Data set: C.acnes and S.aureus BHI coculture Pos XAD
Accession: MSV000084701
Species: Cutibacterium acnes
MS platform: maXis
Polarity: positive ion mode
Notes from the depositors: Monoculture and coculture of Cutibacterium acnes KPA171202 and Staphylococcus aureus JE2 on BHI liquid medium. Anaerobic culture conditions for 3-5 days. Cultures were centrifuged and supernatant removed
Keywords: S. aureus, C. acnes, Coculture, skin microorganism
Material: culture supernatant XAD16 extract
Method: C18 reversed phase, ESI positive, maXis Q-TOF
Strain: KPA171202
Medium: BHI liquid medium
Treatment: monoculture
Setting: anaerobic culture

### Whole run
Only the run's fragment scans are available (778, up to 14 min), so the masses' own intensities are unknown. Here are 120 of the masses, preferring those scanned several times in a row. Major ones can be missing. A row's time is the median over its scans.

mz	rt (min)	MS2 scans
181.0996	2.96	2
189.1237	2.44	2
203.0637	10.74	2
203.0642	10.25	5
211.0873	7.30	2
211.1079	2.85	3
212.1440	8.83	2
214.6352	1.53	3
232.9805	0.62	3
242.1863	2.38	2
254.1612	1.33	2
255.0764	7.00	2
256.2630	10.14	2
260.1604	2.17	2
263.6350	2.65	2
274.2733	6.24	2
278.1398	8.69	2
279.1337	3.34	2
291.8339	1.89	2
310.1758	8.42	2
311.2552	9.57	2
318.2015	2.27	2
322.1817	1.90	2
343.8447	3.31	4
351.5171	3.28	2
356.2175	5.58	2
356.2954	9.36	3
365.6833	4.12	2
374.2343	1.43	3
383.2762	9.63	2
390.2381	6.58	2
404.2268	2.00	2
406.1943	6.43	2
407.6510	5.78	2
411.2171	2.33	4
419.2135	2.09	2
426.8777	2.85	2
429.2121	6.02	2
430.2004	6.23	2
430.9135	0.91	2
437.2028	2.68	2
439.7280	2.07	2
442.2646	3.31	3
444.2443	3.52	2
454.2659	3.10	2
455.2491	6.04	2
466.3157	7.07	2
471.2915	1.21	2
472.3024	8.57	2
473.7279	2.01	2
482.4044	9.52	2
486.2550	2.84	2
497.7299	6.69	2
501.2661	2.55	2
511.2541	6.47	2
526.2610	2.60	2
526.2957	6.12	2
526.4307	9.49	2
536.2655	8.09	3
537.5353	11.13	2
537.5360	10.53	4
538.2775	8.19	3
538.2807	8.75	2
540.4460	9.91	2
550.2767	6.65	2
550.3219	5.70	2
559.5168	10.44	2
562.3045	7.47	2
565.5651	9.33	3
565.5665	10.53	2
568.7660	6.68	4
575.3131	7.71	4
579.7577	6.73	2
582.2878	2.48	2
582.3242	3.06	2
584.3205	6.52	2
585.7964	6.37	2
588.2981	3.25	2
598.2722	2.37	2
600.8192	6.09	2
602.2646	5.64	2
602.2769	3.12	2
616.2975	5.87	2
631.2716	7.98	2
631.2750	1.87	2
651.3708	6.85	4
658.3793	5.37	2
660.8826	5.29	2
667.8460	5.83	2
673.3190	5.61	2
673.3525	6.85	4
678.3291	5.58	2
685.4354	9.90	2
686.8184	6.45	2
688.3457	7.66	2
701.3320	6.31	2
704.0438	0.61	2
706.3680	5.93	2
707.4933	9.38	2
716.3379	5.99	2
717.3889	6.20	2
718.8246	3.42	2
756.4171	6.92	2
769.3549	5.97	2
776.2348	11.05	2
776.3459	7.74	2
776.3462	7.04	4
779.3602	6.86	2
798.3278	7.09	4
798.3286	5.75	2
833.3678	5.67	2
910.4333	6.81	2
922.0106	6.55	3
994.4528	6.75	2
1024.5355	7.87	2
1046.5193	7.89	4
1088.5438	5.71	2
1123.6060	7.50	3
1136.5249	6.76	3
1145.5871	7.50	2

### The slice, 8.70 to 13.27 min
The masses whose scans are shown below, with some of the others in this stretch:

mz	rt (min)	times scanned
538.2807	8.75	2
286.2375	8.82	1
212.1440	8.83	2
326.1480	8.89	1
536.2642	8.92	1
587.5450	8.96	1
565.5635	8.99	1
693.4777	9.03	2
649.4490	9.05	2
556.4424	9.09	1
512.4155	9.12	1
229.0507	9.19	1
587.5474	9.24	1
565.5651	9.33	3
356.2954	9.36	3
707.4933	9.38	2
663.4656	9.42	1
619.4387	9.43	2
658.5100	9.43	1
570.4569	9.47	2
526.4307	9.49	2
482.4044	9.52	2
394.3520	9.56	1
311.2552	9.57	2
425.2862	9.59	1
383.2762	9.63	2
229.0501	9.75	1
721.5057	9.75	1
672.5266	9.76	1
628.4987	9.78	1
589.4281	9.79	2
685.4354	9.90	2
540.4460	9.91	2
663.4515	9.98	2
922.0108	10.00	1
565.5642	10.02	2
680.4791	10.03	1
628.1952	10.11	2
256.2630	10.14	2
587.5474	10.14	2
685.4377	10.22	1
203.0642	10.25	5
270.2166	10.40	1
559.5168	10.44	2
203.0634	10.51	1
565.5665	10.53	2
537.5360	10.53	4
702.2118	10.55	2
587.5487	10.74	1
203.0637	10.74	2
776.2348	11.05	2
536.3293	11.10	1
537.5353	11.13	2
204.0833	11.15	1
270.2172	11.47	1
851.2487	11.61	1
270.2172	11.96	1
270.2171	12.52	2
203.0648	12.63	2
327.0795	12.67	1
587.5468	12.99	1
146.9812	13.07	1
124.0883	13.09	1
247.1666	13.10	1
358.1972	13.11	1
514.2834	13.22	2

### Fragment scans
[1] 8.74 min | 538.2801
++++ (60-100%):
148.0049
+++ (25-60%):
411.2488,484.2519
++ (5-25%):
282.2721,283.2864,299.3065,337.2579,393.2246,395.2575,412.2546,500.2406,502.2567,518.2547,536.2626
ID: Ion C26H45NNaO7S+, likely [M+Na]+ of C26H45NO7S; structure open. Class: Steroids and steroid derivatives.
Peaks: m/z 395.2575 C21H40NaO3S+ | m/z 337.2579 C17H37O6+ | m/z 148.0049 C4H6NO3S+
Chance of each structure for C26H45NO7S [M+Na]+: CC(CCC(=O)NCCS(=O)(=O)O)C1CCC2C3CC(O)C4CC(O)CCC4(C)C3CC(O)C12C, p=0.05 | CC(CCC(=O)NCCS(=O)(=O)O)C1CCC2C3(O)CCC4CC(O)CCC4(C)C3CC(O)C12C, p=0.05 | Taurocholic acid, CC(CCC(=O)NCCS(=O)(=O)O)C1CCC2C3C(O)CC4CC(O)CCC4(C)C3CC(O)C12C, p=0.04 | CC(CCC(=O)NCCS(=O)(=O)O)C1CCC2C3C(O)CC4CC(O)CCC4(C)C3(O)CCC12C, p=0.04 | something else, p=0.82

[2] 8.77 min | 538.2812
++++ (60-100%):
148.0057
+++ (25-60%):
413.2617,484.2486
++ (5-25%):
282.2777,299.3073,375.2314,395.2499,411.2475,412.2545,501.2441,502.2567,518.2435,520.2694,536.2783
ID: [M+Na]+ of C26H45NO7S: Taurocholic acid, CC(CCC(=O)NCCS(=O)(=O)O)C1CCC2C3C(O)CC4CC(O)CCC4(C)C3CC(O)C12C, or an isomer much like it. Class: Steroids and steroid derivatives.
Peaks: m/z 520.2694 C26H43NNaO6S+ loss of H2O | m/z 395.2499 C22H37NO3S+• | m/z 375.2314 C21H36NaO2S+ | m/z 282.2777 C18H36NO+ | m/z 148.0057 C4H6NO3S+
Chance of each structure for C26H45NO7S [M+Na]+: Taurocholic acid, CC(CCC(=O)NCCS(=O)(=O)O)C1CCC2C3C(O)CC4CC(O)CCC4(C)C3CC(O)C12C, p=0.46 | CC(CCC(=O)NCCS(=O)(=O)O)C1CCC2C3CC(O)C4CC(O)CCC4(C)C3CC(O)C12C, p=0.08 | CC(CCC(=O)NCCS(=O)(=O)O)C1CCC2C3C(O)CC4CC(O)CCC4(C)C3(O)CCC12C, p=0.07 | taurohyocholic acid, CC(CCC(=O)NCCS(=O)(=O)O)C1CCC2C3C(O)C(O)C4CC(O)CCC4(C)C3CCC12C, p=0.06 | something else, p=0.33

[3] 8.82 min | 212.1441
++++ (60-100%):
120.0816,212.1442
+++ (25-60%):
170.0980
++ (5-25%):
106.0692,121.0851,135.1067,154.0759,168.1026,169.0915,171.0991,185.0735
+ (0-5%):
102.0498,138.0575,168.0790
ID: The ion is C15H18N+. A better scan would help confirm this.

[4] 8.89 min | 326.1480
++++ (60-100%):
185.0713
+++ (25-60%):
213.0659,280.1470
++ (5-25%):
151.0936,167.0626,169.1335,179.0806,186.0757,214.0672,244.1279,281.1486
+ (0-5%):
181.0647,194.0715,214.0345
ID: Ion C18H20N3O3+, likely [M+H]+ of C18H19N3O3; structure open. A better scan would help confirm this.
Peaks: m/z 213.0659 C12H9N2O2+ | m/z 194.0715 C12H8N3+ | m/z 185.0713 C11H9N2O+ | m/z 181.0647 C13H9O+ | m/z 179.0806 C9H11N2O2+
Chance of each structure for C18H19N3O3 [M+H]+: CCC(C)C(NC(=O)c1cc2c(cn1)[nH]c1ccccc12)C(=O)O, p=0.09 | CCC(C)C(NC(=O)c1nccc2c1[nH]c1ccccc12)C(=O)O (in silico), p=0.08 | CC(C)CC(NC(=O)c1cc2c(cn1)[nH]c1ccccc12)C(=O)O, p=0.04 | something else, p=0.79

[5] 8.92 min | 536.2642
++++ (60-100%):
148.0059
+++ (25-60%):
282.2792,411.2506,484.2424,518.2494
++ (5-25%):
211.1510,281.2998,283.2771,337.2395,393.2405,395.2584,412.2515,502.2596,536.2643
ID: Ion C26H43NNaO7S+, likely [M+Na]+ of C26H43NO7S; structure open. Class: Steroids and steroid derivatives.
Peaks: m/z 536.2643 C26H43NNaO7S+ (precursor) | m/z 337.2395 C17H37O4S+ | m/z 282.2792 C18H36NO+ | m/z 211.1510 C13H23S+ | m/z 148.0059 C4H6NO3S+

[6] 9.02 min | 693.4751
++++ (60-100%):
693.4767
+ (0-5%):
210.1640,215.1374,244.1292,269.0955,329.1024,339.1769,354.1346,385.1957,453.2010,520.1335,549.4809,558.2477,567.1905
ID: Tentative composition C34H70NaO12+. This ion alone may not settle the call.

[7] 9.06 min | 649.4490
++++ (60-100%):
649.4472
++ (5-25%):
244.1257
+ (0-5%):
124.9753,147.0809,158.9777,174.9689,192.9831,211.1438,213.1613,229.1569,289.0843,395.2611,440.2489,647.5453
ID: The ion is C32H66NaO11+. This ion alone may not settle the call.

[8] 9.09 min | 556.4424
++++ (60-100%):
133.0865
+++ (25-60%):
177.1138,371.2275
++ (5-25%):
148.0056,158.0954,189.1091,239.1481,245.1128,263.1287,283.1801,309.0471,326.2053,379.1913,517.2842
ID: Tentative composition C28H62NO9+.

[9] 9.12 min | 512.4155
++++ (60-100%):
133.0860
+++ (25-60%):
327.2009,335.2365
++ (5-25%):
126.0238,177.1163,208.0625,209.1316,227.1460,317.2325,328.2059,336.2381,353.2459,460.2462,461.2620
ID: Ion C26H58NO8+, likely [M+NH4]+ of C26H54O8; structure open.

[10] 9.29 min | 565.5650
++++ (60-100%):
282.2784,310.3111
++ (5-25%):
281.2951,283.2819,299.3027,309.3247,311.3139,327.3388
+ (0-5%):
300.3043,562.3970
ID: Likely N-[2-(hexadecanoylamino)ethyl]octadecanamide, CCCCCCCCCCCCCCCCCC(=O)NCCNC(=O)CCCCCCCCCCCCCCC or a close isomer (C36H72N2O2, [M+H]+). Class: Fatty Acyls. A better scan would help confirm this.
Peaks: m/z 310.3111 C20H40NO+ | m/z 309.3247 C20H41N2+ | m/z 282.2784 C18H36NO+ | m/z 281.2951 C18H37N2+

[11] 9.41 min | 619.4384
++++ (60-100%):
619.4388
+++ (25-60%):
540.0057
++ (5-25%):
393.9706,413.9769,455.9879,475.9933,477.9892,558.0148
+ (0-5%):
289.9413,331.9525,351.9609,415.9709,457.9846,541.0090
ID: Tentative composition C31H64NaO10+. This ion alone may not settle the call.

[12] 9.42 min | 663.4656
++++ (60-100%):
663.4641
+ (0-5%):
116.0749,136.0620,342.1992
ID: Tentative composition C33H68NaO11+. This ion alone may not settle the call.

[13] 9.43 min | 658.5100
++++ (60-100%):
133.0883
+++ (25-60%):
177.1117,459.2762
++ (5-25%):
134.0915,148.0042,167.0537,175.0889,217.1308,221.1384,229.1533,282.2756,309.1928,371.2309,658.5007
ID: Tentative composition C33H72NO11+.
Peaks: m/z 658.5007 C33H72NO11+ (precursor) | m/z 459.2762 C20H43O11+ | m/z 221.1384 C10H21O5+ | m/z 177.1117 C8H17O4+ | m/z 167.0537 C5H11O6+

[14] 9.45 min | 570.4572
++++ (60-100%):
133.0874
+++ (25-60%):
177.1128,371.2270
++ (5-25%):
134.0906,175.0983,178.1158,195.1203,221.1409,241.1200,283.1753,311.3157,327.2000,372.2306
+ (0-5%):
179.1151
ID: The ion is C29H64NO9+. Class: Organooxygen compounds.
Peaks: m/z 371.2270 C16H35O9+ | m/z 327.2000 C14H31O8+ | m/z 283.1753 C12H27O7+

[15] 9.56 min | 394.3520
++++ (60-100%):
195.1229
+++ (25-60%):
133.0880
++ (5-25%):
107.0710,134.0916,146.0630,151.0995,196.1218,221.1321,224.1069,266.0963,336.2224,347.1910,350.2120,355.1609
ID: Tentative composition C21H48NO5+. A better scan would help confirm this.
Peaks: m/z 195.1229 C8H19O5+
Chance of each structure for C21H44O5 [M+NH4]+: 2-[2-[2-(2-tridecoxyethoxy)ethoxy]ethoxy]ethanol, CCCCCCCCCCCCCOCCOCCOCCOCCO, p=0.26 | something else, p=0.74

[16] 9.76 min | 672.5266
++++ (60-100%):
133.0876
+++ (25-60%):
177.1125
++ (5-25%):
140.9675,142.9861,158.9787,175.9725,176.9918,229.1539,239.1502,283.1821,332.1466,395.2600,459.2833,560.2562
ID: Tentative composition C34H74NO11+. A better scan would help confirm this.
Peaks: m/z 239.1502 C13H21NO3+• | m/z 177.1125 C8H17O4+

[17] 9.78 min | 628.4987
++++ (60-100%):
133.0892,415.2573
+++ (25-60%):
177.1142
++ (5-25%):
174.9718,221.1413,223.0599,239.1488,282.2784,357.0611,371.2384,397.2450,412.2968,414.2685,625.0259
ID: Tentative composition C32H70NO10+.

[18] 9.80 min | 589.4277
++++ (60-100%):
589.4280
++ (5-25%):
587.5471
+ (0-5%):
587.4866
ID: Tentative composition C30H62NaO9+. This ion alone may not settle the call.

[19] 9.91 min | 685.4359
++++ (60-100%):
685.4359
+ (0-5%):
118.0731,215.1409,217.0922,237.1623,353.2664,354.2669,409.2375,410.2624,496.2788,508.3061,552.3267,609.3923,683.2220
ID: Tentative composition C42H63NaO4P+. This ion alone may not settle the call.

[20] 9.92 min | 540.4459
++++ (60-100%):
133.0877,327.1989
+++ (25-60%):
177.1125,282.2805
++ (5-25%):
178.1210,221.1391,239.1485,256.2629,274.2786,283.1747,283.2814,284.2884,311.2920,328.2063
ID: Tentative composition C28H62NO8+.
Peaks: m/z 327.1989 C14H31O8+ | m/z 283.1747 C12H27O7+ | m/z 256.2629 C16H34NO+ | m/z 239.1485 C10H23O6+ | m/z 178.1210 C11H16NO+

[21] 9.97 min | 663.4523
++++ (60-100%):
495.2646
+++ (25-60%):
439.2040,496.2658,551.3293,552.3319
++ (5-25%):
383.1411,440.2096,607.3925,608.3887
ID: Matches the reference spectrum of Tris(2,4-di-tert-butylphenyl)phosphate. Formula C42H63O4P, ion [M+H]+, structure CC(C)(C)c1ccc(OP(=O)(Oc2ccc(C(C)(C)C)cc2C(C)(C)C)Oc2ccc(C(C)(C)C)cc2C(C)(C)C)c(C(C)(C)C)c1. Compound class: Organic phosphoric acids and derivatives.
Peaks: m/z 607.3925 C38H56O4P+ loss of C4H8 | m/z 552.3319 C34H49O4P+• | m/z 551.3293 C34H48O4P+ | m/z 495.2646 C30H40O4P+ | m/z 439.2040 C26H32O4P+ | m/z 383.1411 C22H24O4P+

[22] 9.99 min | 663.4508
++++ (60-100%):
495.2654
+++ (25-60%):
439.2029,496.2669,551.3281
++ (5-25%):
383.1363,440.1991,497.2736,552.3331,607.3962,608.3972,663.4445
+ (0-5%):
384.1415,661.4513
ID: Likely Tris(2,4-di-tert-butylphenyl)phosphate, CC(C)(C)c1ccc(OP(=O)(Oc2ccc(C(C)(C)C)cc2C(C)(C)C)Oc2ccc(C(C)(C)C)cc2C(C)(C)C)c(C(C)(C)C)c1 (C42H63O4P, [M+H]+). Class: Organic phosphoric acids and derivatives.
Peaks: m/z 663.4445 C42H64O4P+ (precursor) | m/z 608.3972 C38H57O4P+• | m/z 551.3281 C34H48O4P+ | m/z 495.2654 C30H40O4P+ | m/z 439.2029 C26H32O4P+
Chance of each structure for C42H63O4P [M+H]+: Tris(2,4-di-tert-butylphenyl)phosphate, CC(C)(C)c1ccc(OP(=O)(Oc2ccc(C(C)(C)C)cc2C(C)(C)C)Oc2ccc(C(C)(C)C)cc2C(C)(C)C)c(C(C)(C)C)c1, p=0.83 | something else, p=0.17

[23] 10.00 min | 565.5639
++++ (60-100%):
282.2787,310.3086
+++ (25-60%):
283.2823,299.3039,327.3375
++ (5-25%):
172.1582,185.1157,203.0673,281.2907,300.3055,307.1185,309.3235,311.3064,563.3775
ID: Likely N-[2-(hexadecanoylamino)ethyl]octadecanamide, CCCCCCCCCCCCCCCCCC(=O)NCCNC(=O)CCCCCCCCCCCCCCC or a close isomer (C36H72N2O2, [M+H]+).
Peaks: m/z 327.3375 C20H43N2O+ | m/z 311.3064 C19H39N2O+ | m/z 310.3086 C20H40NO+ | m/z 309.3235 C20H41N2+ | m/z 299.3039 C18H39N2O+ | m/z 282.2787 C18H36NO+

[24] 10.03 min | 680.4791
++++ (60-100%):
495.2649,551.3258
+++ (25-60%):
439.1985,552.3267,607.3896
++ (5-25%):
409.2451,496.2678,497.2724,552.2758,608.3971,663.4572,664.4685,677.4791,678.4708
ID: Elutes with scan 21, and together they fit one molecule, C42H63O4P, as [M+H]+ there and [M+NH4]+ here. Likely Tris(2,4-di-tert-butylphenyl)phosphate, CC(C)(C)c1ccc(OP(=O)(Oc2ccc(C(C)(C)C)cc2C(C)(C)C)Oc2ccc(C(C)(C)C)cc2C(C)(C)C)c(C(C)(C)C)c1 (C42H63O4P, [M+NH4]+). Class: Organic phosphoric acids and derivatives. A better scan would help confirm this.
Peaks: m/z 608.3971 C38H57O4P+• | m/z 607.3896 C38H56O4P+ loss of C4H11N | m/z 551.3258 C34H48O4P+ | m/z 495.2649 C30H40O4P+
Chance of each structure for C42H63O4P [M+NH4]+: Tris(2,4-di-tert-butylphenyl)phosphate, CC(C)(C)c1ccc(OP(=O)(Oc2ccc(C(C)(C)C)cc2C(C)(C)C)Oc2ccc(C(C)(C)C)cc2C(C)(C)C)c(C(C)(C)C)c1, p=0.75 | something else, p=0.25

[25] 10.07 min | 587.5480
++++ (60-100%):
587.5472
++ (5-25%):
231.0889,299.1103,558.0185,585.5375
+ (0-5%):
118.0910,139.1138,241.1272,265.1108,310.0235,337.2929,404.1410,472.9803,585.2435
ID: The ion is C36H72N2NaO2+. This ion alone may not settle the call.

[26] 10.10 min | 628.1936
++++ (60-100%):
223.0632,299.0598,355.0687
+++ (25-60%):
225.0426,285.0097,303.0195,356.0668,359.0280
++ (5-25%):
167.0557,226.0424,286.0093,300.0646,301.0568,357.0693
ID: Likely siloxane background ion.

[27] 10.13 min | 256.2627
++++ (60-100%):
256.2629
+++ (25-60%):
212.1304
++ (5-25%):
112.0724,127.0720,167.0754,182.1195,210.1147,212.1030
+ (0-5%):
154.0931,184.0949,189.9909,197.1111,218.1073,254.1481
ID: The ion is C16H34NO+. A better scan would help confirm this.

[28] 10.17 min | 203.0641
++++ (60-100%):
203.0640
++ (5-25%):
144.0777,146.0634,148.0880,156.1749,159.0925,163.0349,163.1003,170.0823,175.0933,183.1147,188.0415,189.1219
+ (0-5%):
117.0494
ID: Tentative composition C11H11N2S+. A better scan would help confirm this.

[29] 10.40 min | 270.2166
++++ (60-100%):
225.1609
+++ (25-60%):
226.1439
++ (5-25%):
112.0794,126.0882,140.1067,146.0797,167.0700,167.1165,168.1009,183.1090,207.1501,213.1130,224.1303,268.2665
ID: The ion is C14H28N3O2+. A better scan would help confirm this.

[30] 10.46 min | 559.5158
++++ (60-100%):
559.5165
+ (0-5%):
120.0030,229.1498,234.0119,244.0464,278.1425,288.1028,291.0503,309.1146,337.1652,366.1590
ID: Tentative composition C34H68N2NaO2+. This ion alone may not settle the call.

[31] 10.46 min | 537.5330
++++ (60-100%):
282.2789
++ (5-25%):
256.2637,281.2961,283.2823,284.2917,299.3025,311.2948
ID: Ion C34H69N2O2+, likely [M+H]+ of C34H68N2O2; structure open. Class: Fatty Acyls.
Peaks: m/z 311.2948 C20H39O2+ | m/z 282.2789 C18H36NO+ | m/z 256.2637 C16H34NO+
Chance of each structure for C34H68N2O2 [M+H]+: N-[2-(hexadecanoylamino)ethyl]hexadecanamide, CCCCCCCCCCCCCCCC(=O)NCCNC(=O)CCCCCCCCCCCCCCC, p=0.52 | something else, p=0.48

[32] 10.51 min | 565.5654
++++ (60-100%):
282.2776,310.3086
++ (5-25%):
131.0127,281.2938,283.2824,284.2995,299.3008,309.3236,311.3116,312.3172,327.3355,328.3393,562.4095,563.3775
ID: Likely N-[2-(hexadecanoylamino)ethyl]octadecanamide, CCCCCCCCCCCCCCCCCC(=O)NCCNC(=O)CCCCCCCCCCCCCCC or a close isomer (C36H72N2O2, [M+H]+). Class: Fatty Acyls. A better scan would help confirm this.
Peaks: m/z 327.3355 C20H43N2O+ | m/z 310.3086 C20H40NO+ | m/z 309.3236 C20H41N2+ | m/z 282.2776 C18H36NO+ | m/z 281.2938 C18H37N2+

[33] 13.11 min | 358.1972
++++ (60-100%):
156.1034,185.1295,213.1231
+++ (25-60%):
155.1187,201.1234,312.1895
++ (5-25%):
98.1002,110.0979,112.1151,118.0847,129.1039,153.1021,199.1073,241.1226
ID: Losses from the precursor: C8H13NO5 to 155.1187. Low-mass fragments fit 153.1021 C8H13N2O+. No confident formula. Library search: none.

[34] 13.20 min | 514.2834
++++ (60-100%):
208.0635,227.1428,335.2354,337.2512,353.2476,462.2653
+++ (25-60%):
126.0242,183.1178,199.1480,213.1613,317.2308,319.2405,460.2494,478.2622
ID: Level 3: related to the [M+H-H2O]+ ion of Taurocholic acid, CC(CCC(=O)NCCS(=O)(=O)O)C1CCC2C3C(O)CC4CC(O)CCC4(C)C3CC(O)C12C, with +O (+15.9949 Da). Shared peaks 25, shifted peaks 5. Ion formula C26H44NO7S+. Treat the relationship as a lead only.
Peaks: m/z 478.2622 C26H40NO5S+ loss of 2 H2O | m/z 337.2512 C24H33O+ | m/z 335.2354 C24H31O+ | m/z 319.2405 C24H31+ | m/z 227.1428 C16H19O+ | m/z 208.0635 C7H14NO4S+ | m/z 199.1480 C15H19+

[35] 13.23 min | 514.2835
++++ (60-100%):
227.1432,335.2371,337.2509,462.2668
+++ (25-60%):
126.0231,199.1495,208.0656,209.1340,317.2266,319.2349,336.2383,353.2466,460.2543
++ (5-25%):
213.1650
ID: The ion is C26H44NO7S+. Class: Steroids and steroid derivatives.
Peaks: m/z 353.2466 C24H33O2+ | m/z 337.2509 C24H33O+ | m/z 317.2266 C24H29+ | m/z 227.1432 C16H19O+ | m/z 209.1340 C13H21S+

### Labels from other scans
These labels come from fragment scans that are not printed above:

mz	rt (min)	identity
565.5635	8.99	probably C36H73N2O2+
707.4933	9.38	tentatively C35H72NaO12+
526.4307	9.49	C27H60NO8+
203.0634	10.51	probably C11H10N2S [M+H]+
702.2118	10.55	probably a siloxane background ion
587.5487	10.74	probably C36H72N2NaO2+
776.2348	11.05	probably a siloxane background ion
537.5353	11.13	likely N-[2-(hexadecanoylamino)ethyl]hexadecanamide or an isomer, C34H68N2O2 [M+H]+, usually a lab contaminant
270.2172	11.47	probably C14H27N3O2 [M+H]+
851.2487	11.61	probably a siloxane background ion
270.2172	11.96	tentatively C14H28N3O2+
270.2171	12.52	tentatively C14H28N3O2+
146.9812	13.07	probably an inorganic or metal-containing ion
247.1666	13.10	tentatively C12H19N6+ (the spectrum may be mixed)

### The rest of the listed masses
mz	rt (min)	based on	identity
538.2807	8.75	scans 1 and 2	Taurocholic acid or an isomer, C26H45NO7S [M+Na]+
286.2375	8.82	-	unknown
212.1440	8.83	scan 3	probably C15H18N+
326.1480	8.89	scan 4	probably C18H19N3O3 [M+H]+
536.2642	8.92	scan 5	probably C26H43NO7S [M+Na]+
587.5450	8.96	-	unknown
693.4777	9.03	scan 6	tentatively C34H70NaO12+
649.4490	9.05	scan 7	probably C32H66NaO11+
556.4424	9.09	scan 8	tentatively C28H62NO9+
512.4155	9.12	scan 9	probably C26H54O8 [M+NH4]+
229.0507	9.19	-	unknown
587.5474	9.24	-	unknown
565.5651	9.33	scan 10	likely N-[2-(hexadecanoylamino)ethyl]octadecanamide or an isomer, C36H72N2O2 [M+H]+, usually a lab contaminant
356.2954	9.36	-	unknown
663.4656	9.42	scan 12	tentatively C33H68NaO11+
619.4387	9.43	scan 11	tentatively C31H64NaO10+
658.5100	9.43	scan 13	tentatively C33H72NO11+
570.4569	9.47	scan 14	C29H64NO9+
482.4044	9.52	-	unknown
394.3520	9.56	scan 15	tentatively C21H48NO5+
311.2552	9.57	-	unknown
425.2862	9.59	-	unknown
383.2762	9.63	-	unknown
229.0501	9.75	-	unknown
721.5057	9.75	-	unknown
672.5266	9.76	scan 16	tentatively C34H74NO11+
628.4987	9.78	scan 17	tentatively C32H70NO10+
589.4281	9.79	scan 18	tentatively C30H62NaO9+
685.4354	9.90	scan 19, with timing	probably [M+Na]+ of the molecule that gives 663.4515 (putatively Tris(2,4-di-tert-butylphenyl)phosphate), usually a lab contaminant
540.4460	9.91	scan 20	tentatively C28H62NO8+
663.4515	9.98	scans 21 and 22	putatively Tris(2,4-di-tert-butylphenyl)phosphate, C42H63O4P [M+H]+, usually a lab contaminant
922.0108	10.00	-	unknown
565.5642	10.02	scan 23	likely N-[2-(hexadecanoylamino)ethyl]octadecanamide or an isomer, C36H72N2O2 [M+H]+, usually a lab contaminant
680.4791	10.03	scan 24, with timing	probably [M+NH4]+ of the molecule that gives 663.4515 (putatively Tris(2,4-di-tert-butylphenyl)phosphate), usually a lab contaminant
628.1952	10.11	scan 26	probably a siloxane background ion
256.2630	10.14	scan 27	probably C16H34NO+
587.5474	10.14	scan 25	probably C36H72N2NaO2+
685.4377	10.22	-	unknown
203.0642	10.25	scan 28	tentatively C11H11N2S+
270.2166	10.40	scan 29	probably C14H28N3O2+
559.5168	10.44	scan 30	tentatively C34H68N2NaO2+
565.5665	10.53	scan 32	likely N-[2-(hexadecanoylamino)ethyl]octadecanamide or an isomer, C36H72N2O2 [M+H]+, usually a lab contaminant
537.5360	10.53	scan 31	probably C34H68N2O2 [M+H]+
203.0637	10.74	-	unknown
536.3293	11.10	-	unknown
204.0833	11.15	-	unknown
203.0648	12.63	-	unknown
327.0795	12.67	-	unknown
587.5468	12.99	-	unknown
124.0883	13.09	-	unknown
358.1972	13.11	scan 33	unknown
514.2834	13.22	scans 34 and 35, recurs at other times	C26H44NO7S+ (perhaps background, or a peak's tail)

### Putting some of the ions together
- At 9.98 min, 3 masses probably come from one molecule, putatively Tris(2,4-di-tert-butylphenyl)phosphate (C42H63O4P), usually a lab contaminant: 663.4515 [M+H]+, 685.4354 [M+Na]+ and 680.4791 [M+NH4]+.